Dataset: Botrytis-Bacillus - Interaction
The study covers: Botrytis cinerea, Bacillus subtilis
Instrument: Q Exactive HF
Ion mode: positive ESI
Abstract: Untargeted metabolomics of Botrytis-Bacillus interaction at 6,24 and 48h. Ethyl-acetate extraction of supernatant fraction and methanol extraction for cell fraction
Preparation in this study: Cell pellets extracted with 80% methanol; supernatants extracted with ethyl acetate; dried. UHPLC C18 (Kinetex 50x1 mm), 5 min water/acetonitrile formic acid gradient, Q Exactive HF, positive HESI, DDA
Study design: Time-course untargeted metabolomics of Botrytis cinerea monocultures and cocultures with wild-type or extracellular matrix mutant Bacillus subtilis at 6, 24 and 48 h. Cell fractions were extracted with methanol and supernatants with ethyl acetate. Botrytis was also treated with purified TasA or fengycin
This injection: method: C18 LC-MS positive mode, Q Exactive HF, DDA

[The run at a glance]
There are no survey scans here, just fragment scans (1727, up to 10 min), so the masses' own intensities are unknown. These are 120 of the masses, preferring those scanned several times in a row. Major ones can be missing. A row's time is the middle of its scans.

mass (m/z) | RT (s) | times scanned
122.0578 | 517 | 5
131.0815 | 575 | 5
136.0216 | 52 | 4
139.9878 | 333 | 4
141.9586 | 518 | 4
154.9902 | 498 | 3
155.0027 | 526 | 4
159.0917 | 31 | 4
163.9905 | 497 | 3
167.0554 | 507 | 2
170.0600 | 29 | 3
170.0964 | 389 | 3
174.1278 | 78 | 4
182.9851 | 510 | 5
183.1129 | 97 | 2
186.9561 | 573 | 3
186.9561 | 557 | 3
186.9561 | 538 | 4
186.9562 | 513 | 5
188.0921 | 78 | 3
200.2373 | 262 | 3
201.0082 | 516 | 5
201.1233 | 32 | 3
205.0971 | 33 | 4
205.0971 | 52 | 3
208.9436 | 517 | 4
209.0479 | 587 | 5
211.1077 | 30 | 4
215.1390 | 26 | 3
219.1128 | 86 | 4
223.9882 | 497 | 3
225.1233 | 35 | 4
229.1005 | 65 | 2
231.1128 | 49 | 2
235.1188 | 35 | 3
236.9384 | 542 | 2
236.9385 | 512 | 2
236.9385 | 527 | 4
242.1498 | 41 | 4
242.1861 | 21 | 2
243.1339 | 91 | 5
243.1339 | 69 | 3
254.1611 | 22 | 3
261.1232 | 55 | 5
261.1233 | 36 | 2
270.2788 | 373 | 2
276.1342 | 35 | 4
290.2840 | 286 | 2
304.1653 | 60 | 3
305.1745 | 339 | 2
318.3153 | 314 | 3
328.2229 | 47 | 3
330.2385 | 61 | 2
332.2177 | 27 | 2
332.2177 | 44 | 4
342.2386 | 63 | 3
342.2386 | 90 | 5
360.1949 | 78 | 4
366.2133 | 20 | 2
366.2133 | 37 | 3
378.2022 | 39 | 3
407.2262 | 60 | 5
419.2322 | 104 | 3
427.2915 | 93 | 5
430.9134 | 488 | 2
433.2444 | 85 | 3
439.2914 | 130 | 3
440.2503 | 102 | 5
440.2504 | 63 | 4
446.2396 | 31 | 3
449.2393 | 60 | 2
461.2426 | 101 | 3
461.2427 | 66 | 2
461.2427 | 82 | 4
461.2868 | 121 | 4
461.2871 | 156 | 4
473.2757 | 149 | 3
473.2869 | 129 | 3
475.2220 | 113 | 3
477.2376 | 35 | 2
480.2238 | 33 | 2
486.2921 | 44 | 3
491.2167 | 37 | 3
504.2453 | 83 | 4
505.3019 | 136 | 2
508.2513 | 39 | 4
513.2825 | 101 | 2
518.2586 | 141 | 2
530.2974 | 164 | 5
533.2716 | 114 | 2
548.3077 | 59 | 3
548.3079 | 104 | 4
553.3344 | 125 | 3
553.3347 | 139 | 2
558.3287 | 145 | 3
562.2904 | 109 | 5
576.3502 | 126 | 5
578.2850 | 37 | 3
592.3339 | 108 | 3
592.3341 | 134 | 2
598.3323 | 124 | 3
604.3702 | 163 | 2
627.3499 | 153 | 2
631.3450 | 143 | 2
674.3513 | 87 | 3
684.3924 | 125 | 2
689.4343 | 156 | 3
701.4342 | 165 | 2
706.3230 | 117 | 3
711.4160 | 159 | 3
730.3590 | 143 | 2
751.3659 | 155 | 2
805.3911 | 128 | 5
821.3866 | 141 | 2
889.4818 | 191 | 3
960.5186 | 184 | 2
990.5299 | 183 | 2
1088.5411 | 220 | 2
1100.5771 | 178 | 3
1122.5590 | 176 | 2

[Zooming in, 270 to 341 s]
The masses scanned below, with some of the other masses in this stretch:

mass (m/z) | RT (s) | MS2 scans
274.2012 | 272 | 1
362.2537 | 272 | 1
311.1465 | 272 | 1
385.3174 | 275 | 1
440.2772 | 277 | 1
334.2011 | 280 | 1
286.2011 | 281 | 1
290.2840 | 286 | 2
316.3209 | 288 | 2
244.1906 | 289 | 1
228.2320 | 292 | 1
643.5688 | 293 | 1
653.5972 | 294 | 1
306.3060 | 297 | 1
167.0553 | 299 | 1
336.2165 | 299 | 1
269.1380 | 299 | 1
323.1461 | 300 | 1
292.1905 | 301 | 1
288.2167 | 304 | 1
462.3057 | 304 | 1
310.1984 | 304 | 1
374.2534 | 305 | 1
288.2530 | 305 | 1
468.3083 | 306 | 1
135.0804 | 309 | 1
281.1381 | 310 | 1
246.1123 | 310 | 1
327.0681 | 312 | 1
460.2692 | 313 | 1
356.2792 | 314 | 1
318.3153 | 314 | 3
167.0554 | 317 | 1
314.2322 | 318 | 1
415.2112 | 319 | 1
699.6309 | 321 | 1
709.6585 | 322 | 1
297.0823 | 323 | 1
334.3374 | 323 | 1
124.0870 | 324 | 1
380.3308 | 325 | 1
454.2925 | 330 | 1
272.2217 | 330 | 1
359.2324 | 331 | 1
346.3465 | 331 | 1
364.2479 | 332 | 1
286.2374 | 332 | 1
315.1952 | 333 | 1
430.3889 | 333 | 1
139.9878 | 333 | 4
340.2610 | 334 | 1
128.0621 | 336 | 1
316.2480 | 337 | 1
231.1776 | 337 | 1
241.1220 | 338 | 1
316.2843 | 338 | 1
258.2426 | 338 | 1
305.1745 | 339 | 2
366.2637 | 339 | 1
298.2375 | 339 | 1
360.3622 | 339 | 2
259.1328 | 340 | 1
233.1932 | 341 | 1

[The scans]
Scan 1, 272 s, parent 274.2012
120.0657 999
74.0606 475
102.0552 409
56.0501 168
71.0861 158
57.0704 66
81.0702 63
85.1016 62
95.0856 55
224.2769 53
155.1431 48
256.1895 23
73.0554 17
C14H28NO4+; most likely C14H27NO4 as [M+H]+. No structure assigned. (p = 1.00). Likely class: Carboxylic acids and derivatives.
Peak assignments: m/z 56.0501 C3H6N+ | m/z 57.0704 C4H9+ | m/z 71.0861 C5H11+ | m/z 74.0606 C3H8NO+ | m/z 81.0702 C6H9+ | m/z 85.1016 C6H13+ | m/z 95.0856 C7H11+ | m/z 102.0552 C4H8NO2+ | m/z 120.0657 C4H10NO3+ | m/z 155.1431 C10H19O+
Candidates for C14H27NO4 [M+H]+, with the chance of each: 0.11 Thr-C10:0, CCCCCCCCCC(=O)NC(C(=O)O)C(C)O (in silico) | 0.89 other

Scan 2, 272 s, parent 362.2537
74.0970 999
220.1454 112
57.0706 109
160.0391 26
Best ion formula, uncertain: C18H36NO6+. This scan alone may not settle the call. (p = 0.87).
Peak assignments: m/z 57.0706 C4H9+ | m/z 74.0970 C4H12N+

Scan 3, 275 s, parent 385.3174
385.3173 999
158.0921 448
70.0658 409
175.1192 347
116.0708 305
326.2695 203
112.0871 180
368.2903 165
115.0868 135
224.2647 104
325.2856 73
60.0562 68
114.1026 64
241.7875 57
Likely C14:0 N-Acyl Arginine, CCCCCCCCCCCCCC(=O)NC(CCCN=C(N)N)C(=O)O or a close isomer (C20H40N4O3, [M+H]+). (p = 0.81). Likely class: Carboxylic acids and derivatives. This scan alone may not settle the call.
Peak assignments: m/z 70.0658 C4H8N+ | m/z 112.0871 C5H10N3+ | m/z 114.1026 C5H12N3+ | m/z 115.0868 C5H11N2O+ | m/z 116.0708 C5H10NO2+ | m/z 158.0921 C6H12N3O2+ | m/z 175.1192 C6H15N4O2+ | m/z 325.2856 C19H37N2O2+ loss of CH4N2O | m/z 326.2695 C19H36NO3+ loss of CH5N3 | m/z 385.3173 C20H41N4O3+ (precursor)
Candidates for C20H40N4O3 [M+H]+, with the chance of each: 0.24 C14:0 N-Acyl Arginine, CCCCCCCCCCCCCC(=O)NC(CCCN=C(N)N)C(=O)O | 0.76 other

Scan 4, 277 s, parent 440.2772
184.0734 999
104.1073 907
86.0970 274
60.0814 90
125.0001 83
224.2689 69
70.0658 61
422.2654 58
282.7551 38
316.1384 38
LPC 12:0, C20H42NO7P, [M+H]+; lysophosphatidylcholine by its class-specific fragments.
Peak assignments: m/z 60.0814 C3H10N+ | m/z 70.0658 C4H8N+ | m/z 86.0970 C5H12N+ | m/z 104.1073 C5H14NO+ | m/z 125.0001 C2H6O4P+ | m/z 184.0734 C5H15NO4P+

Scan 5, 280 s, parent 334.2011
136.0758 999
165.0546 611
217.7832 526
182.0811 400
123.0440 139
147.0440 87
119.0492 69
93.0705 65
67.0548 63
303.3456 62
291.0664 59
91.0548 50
C19H28NO4+; most likely C19H27NO4 as [M+H]+. No structure assigned. (p = 0.95). Likely class: Carboxylic acids and derivatives.
Peak assignments: m/z 67.0548 C5H7+ | m/z 91.0548 C7H7+ | m/z 93.0705 C7H9+ | m/z 119.0492 C8H7O+ | m/z 123.0440 C7H7O2+ | m/z 136.0758 C8H10NO+ | m/z 147.0440 C9H7O2+ | m/z 165.0546 C9H9O3+ | m/z 182.0811 C9H12NO3+

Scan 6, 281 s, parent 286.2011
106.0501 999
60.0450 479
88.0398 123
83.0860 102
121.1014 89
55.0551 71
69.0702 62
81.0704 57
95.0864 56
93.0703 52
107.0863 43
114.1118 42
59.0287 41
The ion is C15H28NO4+. (p = 1.00). Likely class: Carboxylic acids and derivatives.
Peak assignments: m/z 55.0551 C4H7+ | m/z 60.0450 C2H6NO+ | m/z 69.0702 C5H9+ | m/z 81.0704 C6H9+ | m/z 83.0860 C6H11+ | m/z 88.0398 C3H6NO2+ | m/z 93.0703 C7H9+ | m/z 95.0864 C7H11+ | m/z 106.0501 C3H8NO3+ | m/z 107.0863 C8H11+ | m/z 121.1014 C9H13+

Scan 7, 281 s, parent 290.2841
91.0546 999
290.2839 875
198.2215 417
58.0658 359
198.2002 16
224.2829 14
Likely benzyl-dimethyl-undecylazanium, CCCCCCCCCCC[N+](C)(C)Cc1ccccc1 or a close isomer (C20H36N, [M]+). (p = 0.75).
Peak assignments: m/z 58.0658 C3H8N+ | m/z 91.0546 C7H7+ | m/z 198.2215 C13H28N+ loss of C7H8 | m/z 290.2839 C20H36N+ (precursor)

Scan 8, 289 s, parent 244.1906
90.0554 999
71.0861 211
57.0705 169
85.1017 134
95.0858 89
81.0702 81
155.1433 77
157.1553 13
C13H26NO3+; most likely C13H25NO3 as [M+H]+. No structure assigned. (p = 0.99).
Peak assignments: m/z 57.0705 C4H9+ | m/z 71.0861 C5H11+ | m/z 81.0702 C6H9+ | m/z 85.1017 C6H13+ | m/z 90.0554 C3H8NO2+ | m/z 95.0858 C7H11+ | m/z 155.1433 C10H19O+ loss of C3H7NO2
Candidates for C13H25NO3 [M+H]+, with the chance of each: 0.24 Ala-C10:0, CCCCCCCCCC(=O)NC(C)C(=O)O | 0.76 other

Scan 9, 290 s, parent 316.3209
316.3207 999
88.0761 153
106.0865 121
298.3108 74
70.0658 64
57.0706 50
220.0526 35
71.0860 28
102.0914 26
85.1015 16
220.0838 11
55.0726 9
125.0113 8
The ion is C19H42NO2+. (p = 1.00).
Peak assignments: m/z 57.0706 C4H9+ | m/z 71.0860 C5H11+ | m/z 85.1015 C6H13+ | m/z 298.3108 C19H40NO+ loss of H2O | m/z 316.3207 C19H42NO2+ (precursor)

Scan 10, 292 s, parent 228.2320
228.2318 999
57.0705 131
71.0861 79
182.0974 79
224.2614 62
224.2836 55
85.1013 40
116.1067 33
C14H30NO+; most likely C14H29NO as [M+H]+. No structure assigned. (p = 0.95).
Peak assignments: m/z 57.0705 C4H9+ | m/z 71.0861 C5H11+ | m/z 85.1013 C6H13+ | m/z 116.1067 C6H14NO+ | m/z 228.2318 C14H30NO+ (precursor)
Candidates for C14H29NO [M+H]+, with the chance of each: 0.46 Tetradecanamide, CCCCCCCCCCCCCC(N)=O | 0.04 N-dodecylacetamide, CCCCCCCCCCCCNC(C)=O | 0.50 other

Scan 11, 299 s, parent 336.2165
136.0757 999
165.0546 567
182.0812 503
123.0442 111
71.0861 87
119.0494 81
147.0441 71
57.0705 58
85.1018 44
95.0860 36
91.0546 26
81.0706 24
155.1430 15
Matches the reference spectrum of C10:0 N-Acyl Tyrosine. Formula C19H29NO4, ion [M+H]+, structure CCCCCCCCCC(=O)NC(Cc1ccc(O)cc1)C(=O)O.
Peak assignments: m/z 57.0705 C4H9+ from *CCCC | m/z 71.0861 C5H11+ from *CCCCC | m/z 81.0706 C6H9+ | m/z 85.1018 C6H13+ from *CCCCCC | m/z 91.0546 C7H7+ benzyl/tropylium | m/z 95.0860 C7H11+ | m/z 119.0494 C8H7O+ | m/z 123.0442 C7H7O2+ | m/z 136.0757 C8H10NO+ tyrosine immonium | m/z 147.0441 C9H7O2+ | m/z 155.1430 C10H19O+ from *C(=O)CCCCCCCCC | m/z 165.0546 C9H9O3+ from *C(Cc1ccc(O)cc1)C(=O)O | m/z 182.0812 C9H12NO3+ from *NC(Cc1ccc(O)cc1)C(=O)O

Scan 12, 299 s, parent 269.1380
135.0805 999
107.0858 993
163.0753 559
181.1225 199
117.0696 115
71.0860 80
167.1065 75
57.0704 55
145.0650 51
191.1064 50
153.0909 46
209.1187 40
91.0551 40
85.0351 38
The ion is C14H21O5+. (p = 1.00).
Peak assignments: m/z 57.0704 C4H9+ | m/z 71.0860 C5H11+ | m/z 107.0858 C8H11+ | m/z 117.0696 C9H9+ | m/z 135.0805 C9H11O+ | m/z 145.0650 C10H9O+ | m/z 153.0909 C9H13O2+ | m/z 163.0753 C10H11O2+ | m/z 167.1065 C10H15O2+ | m/z 181.1225 C11H17O2+ loss of C3H4O3 | m/z 191.1064 C12H15O2+ loss of C2H6O3

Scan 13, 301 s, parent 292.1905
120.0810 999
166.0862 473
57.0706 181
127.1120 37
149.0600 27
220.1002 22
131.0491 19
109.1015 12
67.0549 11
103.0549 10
Putatively Phe-C8:0 (C17H25NO3, [M+H]+): CCCCCCCC(=O)NC(Cc1ccccc1)C(=O)O.
Peak assignments: m/z 57.0706 C4H9+ from *CCCC | m/z 103.0549 C8H7+ | m/z 109.1015 C8H13+ | m/z 120.0810 C8H10N+ phenylalanine immonium | m/z 127.1120 C8H15O+ from *C(=O)CCCCCCC | m/z 131.0491 C9H7O+ | m/z 149.0600 C9H9O2+ from *C(Cc1ccccc1)C(=O)O | m/z 166.0862 C9H12NO2+ from *NC(Cc1ccccc1)C(=O)O

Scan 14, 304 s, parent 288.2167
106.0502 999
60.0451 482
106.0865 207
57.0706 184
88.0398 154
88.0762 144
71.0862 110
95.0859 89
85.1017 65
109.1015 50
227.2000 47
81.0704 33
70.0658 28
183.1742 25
C15H29NO4, [M+H]+, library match (level 2). SMILES CCCCCCCCCCCC(=O)NC(CO)C(=O)O Chain isomers are possible.
Peak assignments: m/z 57.0706 C4H9+ | m/z 60.0451 C2H6NO+ | m/z 71.0862 C5H11+ | m/z 81.0704 C6H9+ | m/z 85.1017 C6H13+ | m/z 88.0398 C3H6NO2+ | m/z 95.0859 C7H11+ | m/z 106.0502 C3H8NO3+ | m/z 109.1015 C8H13+

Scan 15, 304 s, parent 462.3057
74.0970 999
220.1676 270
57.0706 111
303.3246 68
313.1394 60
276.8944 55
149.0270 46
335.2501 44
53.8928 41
Low-mass fragments fit 74.0970 C4H12N+. Tentative formulas, best first: C23H44NO8+, score 0.36. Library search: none.

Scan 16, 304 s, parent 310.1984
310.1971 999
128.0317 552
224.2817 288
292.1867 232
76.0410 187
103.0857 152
Elutes with scan 14, and together they fit one molecule, C15H29NO4, as [M+H]+ there and [M+Na]+ here. The ion is then C15H29NNaO4+.

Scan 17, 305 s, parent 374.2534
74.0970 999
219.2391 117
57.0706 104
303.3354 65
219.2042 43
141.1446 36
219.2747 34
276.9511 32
C19H36NO6+; most likely C19H35NO6 as [M+H]+. No structure assigned. (p = 0.91). Likely class: Carboxylic acids and derivatives. This scan alone may not settle the call.
Peak assignments: m/z 57.0706 C4H9+ | m/z 74.0970 C4H12N+

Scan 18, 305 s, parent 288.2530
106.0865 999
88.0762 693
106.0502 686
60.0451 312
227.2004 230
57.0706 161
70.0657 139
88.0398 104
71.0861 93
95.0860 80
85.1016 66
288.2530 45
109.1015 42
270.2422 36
[M+H]+ of C16H33NO3. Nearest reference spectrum Lauryl diethanolamide, CCCCCCCCCCCC(=O)N(CCO)CCO; the fit is partial, so an isomer is as likely. Chain isomers are possible.
Peak assignments: m/z 57.0706 C4H9+ | m/z 70.0657 C4H8N+ | m/z 71.0861 C5H11+ | m/z 85.1016 C6H13+ | m/z 88.0762 C4H10NO+ | m/z 95.0860 C7H11+ | m/z 106.0865 C4H12NO2+ | m/z 109.1015 C8H13+ | m/z 227.2004 C14H27O2+ loss of C2H7NO | m/z 288.2530 C16H34NO3+ (precursor)

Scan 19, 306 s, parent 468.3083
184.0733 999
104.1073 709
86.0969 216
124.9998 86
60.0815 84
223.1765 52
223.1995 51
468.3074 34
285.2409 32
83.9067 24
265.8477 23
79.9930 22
LPC 14:0, C22H46NO7P, [M+H]+; lysophosphatidylcholine by its class-specific fragments. Branching and the place of the chain on the backbone are not determined.
Peak assignments: m/z 60.0815 C3H10N+ | m/z 86.0969 C5H12N+ | m/z 104.1073 C5H14NO+ | m/z 124.9998 C2H6O4P+ | m/z 184.0733 C5H15NO4P+ | m/z 468.3074 C22H47NO7P+ (precursor)

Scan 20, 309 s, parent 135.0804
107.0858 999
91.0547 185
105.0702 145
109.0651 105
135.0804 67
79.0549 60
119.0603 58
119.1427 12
The ion is C9H11O+. (p = 1.00). Likely class: Benzene and substituted derivatives.
Peak assignments: m/z 79.0549 C6H7+ loss of C3H4O | m/z 91.0547 C7H7+ loss of C2H4O | m/z 105.0702 C8H9+ loss of CH2O | m/z 107.0858 C8H11+ loss of CO | m/z 109.0651 C7H9O+ loss of C2H2 | m/z 135.0804 C9H11O+ (precursor)

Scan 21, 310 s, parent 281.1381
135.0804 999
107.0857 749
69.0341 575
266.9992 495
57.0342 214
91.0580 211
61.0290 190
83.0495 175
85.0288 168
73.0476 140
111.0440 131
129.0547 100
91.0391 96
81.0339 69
The ion is C15H21O5+. (p = 0.99).
Peak assignments: m/z 57.0342 C3H5O+ | m/z 61.0290 C2H5O2+ | m/z 69.0341 C4H5O+ | m/z 81.0339 C5H5O+ | m/z 83.0495 C5H7O+ | m/z 85.0288 C4H5O2+ | m/z 91.0391 C3H7O3+ | m/z 107.0857 C8H11+ | m/z 111.0440 C6H7O2+ | m/z 129.0547 C6H9O3+ | m/z 135.0804 C9H11O+
Candidates, with the chance of each: 0.08 Cc1ccc(C2OC(CO)C(O)C(C(O)CO)O2)cc1C as [M+H-H2O]+ | 0.04 Cc1ccc(C2OCC3OCC(O)C(O)C3O2)cc1C as [M+H]+ (in silico) | 0.88 other

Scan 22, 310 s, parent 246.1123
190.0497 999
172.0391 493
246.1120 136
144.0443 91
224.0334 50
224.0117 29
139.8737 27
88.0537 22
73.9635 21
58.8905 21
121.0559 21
The ion is C14H16NO3+. (p = 1.00).
Peak assignments: m/z 144.0443 C9H6NO+ | m/z 172.0391 C10H6NO2+ loss of C4H10O | m/z 190.0497 C10H8NO3+ loss of C4H8 | m/z 246.1120 C14H16NO3+ (precursor)

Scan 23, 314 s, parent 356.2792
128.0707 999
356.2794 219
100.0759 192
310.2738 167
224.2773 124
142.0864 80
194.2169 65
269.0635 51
Likely 1-(3-dodecoxy-3-oxopropyl)pyrrolidine-2-carboxylic acid, CCCCCCCCCCCCOC(=O)CCN1CCCC1C(=O)O or a close isomer (C20H37NO4, [M+H]+). (p = 0.71).
Peak assignments: m/z 100.0759 C5H10NO+ | m/z 128.0707 C6H10NO2+ | m/z 142.0864 C7H12NO2+ | m/z 310.2738 C19H36NO2+ loss of CH2O2 | m/z 356.2794 C20H38NO4+ (precursor)

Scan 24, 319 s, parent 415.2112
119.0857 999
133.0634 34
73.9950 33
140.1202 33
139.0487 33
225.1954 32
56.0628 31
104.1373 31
Best ion formula, uncertain: C24H31O6+. (p = 0.71).
Peak assignments: m/z 119.0857 C9H11+
Candidates for C24H32O7 [M+H-H2O]+, with the chance of each: 0.18 Schizandrin, COc1cc2c(c(OC)c1OC)-c1c(cc(OC)c(OC)c1OC)CC(C)(O)C(C)C2 | 0.82 other

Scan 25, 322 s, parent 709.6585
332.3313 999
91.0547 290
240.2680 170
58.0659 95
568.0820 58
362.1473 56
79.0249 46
Low-mass fragments fit 91.0547 C7H7+. Often a marker: 91.0547 (benzyl or tropylium); isomers are possible. Tentative formulas, best first: C47H85N2O2+, score 0.14. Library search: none.

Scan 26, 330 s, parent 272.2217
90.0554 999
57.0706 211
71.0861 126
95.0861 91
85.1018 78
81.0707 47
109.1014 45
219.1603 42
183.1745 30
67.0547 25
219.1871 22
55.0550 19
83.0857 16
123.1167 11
C15H30NO3+; most likely C15H29NO3 as [M+H]+. No structure assigned. (p = 0.97).
Peak assignments: m/z 57.0706 C4H9+ | m/z 71.0861 C5H11+ | m/z 81.0707 C6H9+ | m/z 85.1018 C6H13+ | m/z 90.0554 C3H8NO2+ | m/z 95.0861 C7H11+ | m/z 109.1014 C8H13+

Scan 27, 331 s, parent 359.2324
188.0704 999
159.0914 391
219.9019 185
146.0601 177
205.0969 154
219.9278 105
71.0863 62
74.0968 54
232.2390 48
[M+H]+ of C21H30N2O3; best candidate, uncertain: C10:0 N-Acyl Tryptophan, CCCCCCCCCC(=O)NC(Cc1c[nH]c2ccccc12)C(=O)O. (p = 0.57). Likely class: Carboxylic acids and derivatives.
Peak assignments: m/z 71.0863 C5H11+ | m/z 74.0968 C4H12N+ | m/z 146.0601 C9H8NO+ | m/z 159.0914 C10H11N2+ | m/z 188.0704 C11H10NO2+ | m/z 205.0969 C11H13N2O2+
Candidates for C21H30N2O3 [M+H]+, with the chance of each: 0.57 C10:0 N-Acyl Tryptophan, CCCCCCCCCC(=O)NC(Cc1c[nH]c2ccccc12)C(=O)O | 0.43 other

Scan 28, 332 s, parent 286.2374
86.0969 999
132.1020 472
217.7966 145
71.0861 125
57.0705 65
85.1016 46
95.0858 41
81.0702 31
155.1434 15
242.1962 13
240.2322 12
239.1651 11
Tentatively 2-(decanoylamino)hexanoic acid, CCCCCCCCCC(=O)NC(CCCC)C(=O)O or a related isomer (C16H31NO3, [M+H]+). (p = 0.51). Likely class: Carboxylic acids and derivatives.
Peak assignments: m/z 57.0705 C4H9+ | m/z 71.0861 C5H11+ | m/z 85.1016 C6H13+ | m/z 86.0969 C5H12N+ | m/z 95.0858 C7H11+ | m/z 132.1020 C6H14NO2+

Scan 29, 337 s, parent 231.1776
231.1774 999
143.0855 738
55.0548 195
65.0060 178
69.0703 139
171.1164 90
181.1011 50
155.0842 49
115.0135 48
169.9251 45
Low-mass fragments fit 69.0703 C5H9+, 55.0548 C4H7+. Formula: undetermined. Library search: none.

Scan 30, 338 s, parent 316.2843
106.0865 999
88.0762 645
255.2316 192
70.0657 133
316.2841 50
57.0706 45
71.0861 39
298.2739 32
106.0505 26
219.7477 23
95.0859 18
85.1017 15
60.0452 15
Likely N,N-bis(2-hydroxyethyl)tetradecanamide, CCCCCCCCCCCCCC(=O)N(CCO)CCO or a close isomer (C18H37NO3, [M+H]+). (p = 0.73).
Peak assignments: m/z 57.0706 C4H9+ | m/z 70.0657 C4H8N+ | m/z 88.0762 C4H10NO+ | m/z 106.0865 C4H12NO2+ | m/z 255.2316 C16H31O2+ loss of C2H7NO | m/z 316.2841 C18H38NO3+ (precursor)

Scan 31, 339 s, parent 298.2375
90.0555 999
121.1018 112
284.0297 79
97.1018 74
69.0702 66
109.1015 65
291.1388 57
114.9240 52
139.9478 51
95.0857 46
A weak lead: FA 14:1 amide of alanine, C17H31NO3, [M+H]+. (p = 0.75).
Peak assignments: m/z 69.0702 C5H9+ | m/z 90.0555 C3H8NO2+ | m/z 95.0857 C7H11+ | m/z 97.1018 C7H13+ | m/z 109.1015 C8H13+ | m/z 121.1018 C9H13+

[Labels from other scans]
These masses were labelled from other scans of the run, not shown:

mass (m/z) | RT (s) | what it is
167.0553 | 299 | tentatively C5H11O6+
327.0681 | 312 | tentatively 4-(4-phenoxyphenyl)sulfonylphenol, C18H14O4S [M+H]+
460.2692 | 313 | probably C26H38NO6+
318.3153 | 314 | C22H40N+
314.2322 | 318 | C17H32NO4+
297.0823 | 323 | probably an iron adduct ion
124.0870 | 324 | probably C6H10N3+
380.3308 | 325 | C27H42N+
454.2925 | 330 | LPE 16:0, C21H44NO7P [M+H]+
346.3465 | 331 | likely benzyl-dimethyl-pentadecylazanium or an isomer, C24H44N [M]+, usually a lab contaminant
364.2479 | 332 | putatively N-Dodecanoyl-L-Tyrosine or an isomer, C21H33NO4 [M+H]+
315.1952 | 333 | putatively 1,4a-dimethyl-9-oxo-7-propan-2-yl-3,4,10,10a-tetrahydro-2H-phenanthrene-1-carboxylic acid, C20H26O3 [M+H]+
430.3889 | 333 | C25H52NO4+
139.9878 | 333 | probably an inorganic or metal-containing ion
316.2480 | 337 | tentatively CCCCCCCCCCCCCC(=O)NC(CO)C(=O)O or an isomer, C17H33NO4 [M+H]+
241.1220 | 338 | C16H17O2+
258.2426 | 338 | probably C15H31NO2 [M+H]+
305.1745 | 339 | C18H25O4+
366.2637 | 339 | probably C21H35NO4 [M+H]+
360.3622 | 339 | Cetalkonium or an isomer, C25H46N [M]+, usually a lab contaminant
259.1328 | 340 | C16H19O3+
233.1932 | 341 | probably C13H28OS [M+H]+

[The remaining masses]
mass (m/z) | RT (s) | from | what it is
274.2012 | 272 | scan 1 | probably C14H27NO4 [M+H]+
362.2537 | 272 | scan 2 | tentatively C18H36NO6+
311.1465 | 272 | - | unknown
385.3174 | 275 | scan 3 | likely C14:0 N-Acyl Arginine or an isomer, C20H40N4O3 [M+H]+
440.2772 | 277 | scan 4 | LPC 12:0, C20H42NO7P [M+H]+
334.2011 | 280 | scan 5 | probably C19H27NO4 [M+H]+
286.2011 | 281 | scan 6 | C15H28NO4+
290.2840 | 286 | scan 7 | likely benzyl-dimethyl-undecylazanium or an isomer, C20H36N [M]+, usually a lab contaminant
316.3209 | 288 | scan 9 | C19H42NO2+
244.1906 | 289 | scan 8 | probably C13H25NO3 [M+H]+
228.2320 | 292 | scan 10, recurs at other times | probably C14H29NO [M+H]+ (perhaps background, or a peak's tail)
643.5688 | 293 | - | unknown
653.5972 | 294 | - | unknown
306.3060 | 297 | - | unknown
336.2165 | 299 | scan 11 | putatively C10:0 N-Acyl Tyrosine, C19H29NO4 [M+H]+
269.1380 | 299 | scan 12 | C14H21O5+
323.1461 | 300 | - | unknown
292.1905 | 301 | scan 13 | putatively Phe-C8:0, C17H25NO3 [M+H]+
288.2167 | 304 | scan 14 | putatively CCCCCCCCCCCC(=O)NC(CO)C(=O)O or an isomer, C15H29NO4 [M+H]+
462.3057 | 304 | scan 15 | unknown
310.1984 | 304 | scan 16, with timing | probably [M+Na]+ of the molecule that gives 288.2167 (putatively CCCCCCCCCCCC(=O)NC(CO)C(=O)O or an isomer)
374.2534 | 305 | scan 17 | probably C19H35NO6 [M+H]+
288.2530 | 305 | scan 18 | tentatively Lauryl diethanolamide or an isomer, C16H33NO3 [M+H]+, usually a lab contaminant
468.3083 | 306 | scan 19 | LPC 14:0, C22H46NO7P [M+H]+
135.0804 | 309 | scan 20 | C9H11O+
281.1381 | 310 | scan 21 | C15H21O5+
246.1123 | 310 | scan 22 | C14H16NO3+
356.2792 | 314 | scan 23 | likely 1-(3-dodecoxy-3-oxopropyl)pyrrolidine-2-carboxylic acid or an isomer, C20H37NO4 [M+H]+, usually a lab contaminant
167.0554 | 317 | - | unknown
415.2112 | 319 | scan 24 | tentatively C24H31O6+
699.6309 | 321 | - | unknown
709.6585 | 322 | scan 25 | unknown
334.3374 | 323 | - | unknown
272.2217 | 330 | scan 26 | probably C15H29NO3 [M+H]+
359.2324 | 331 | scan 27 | tentatively C10:0 N-Acyl Tryptophan, C21H30N2O3 [M+H]+
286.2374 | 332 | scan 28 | tentatively 2-(decanoylamino)hexanoic acid or an isomer, C16H31NO3 [M+H]+
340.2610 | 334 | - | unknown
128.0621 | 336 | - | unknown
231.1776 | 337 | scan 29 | unknown
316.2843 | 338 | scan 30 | likely N,N-bis(2-hydroxyethyl)tetradecanamide or an isomer, C18H37NO3 [M+H]+, usually a lab contaminant
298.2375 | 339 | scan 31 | tentatively FA 14:1 amide of alanine, C17H31NO3 [M+H]+

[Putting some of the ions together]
- At 304 s, 2 masses probably come from one molecule, putatively CCCCCCCCCCCC(=O)NC(CO)C(=O)O or an isomer (C15H29NO4): 288.2167 [M+H]+ and 310.1984 [M+Na]+.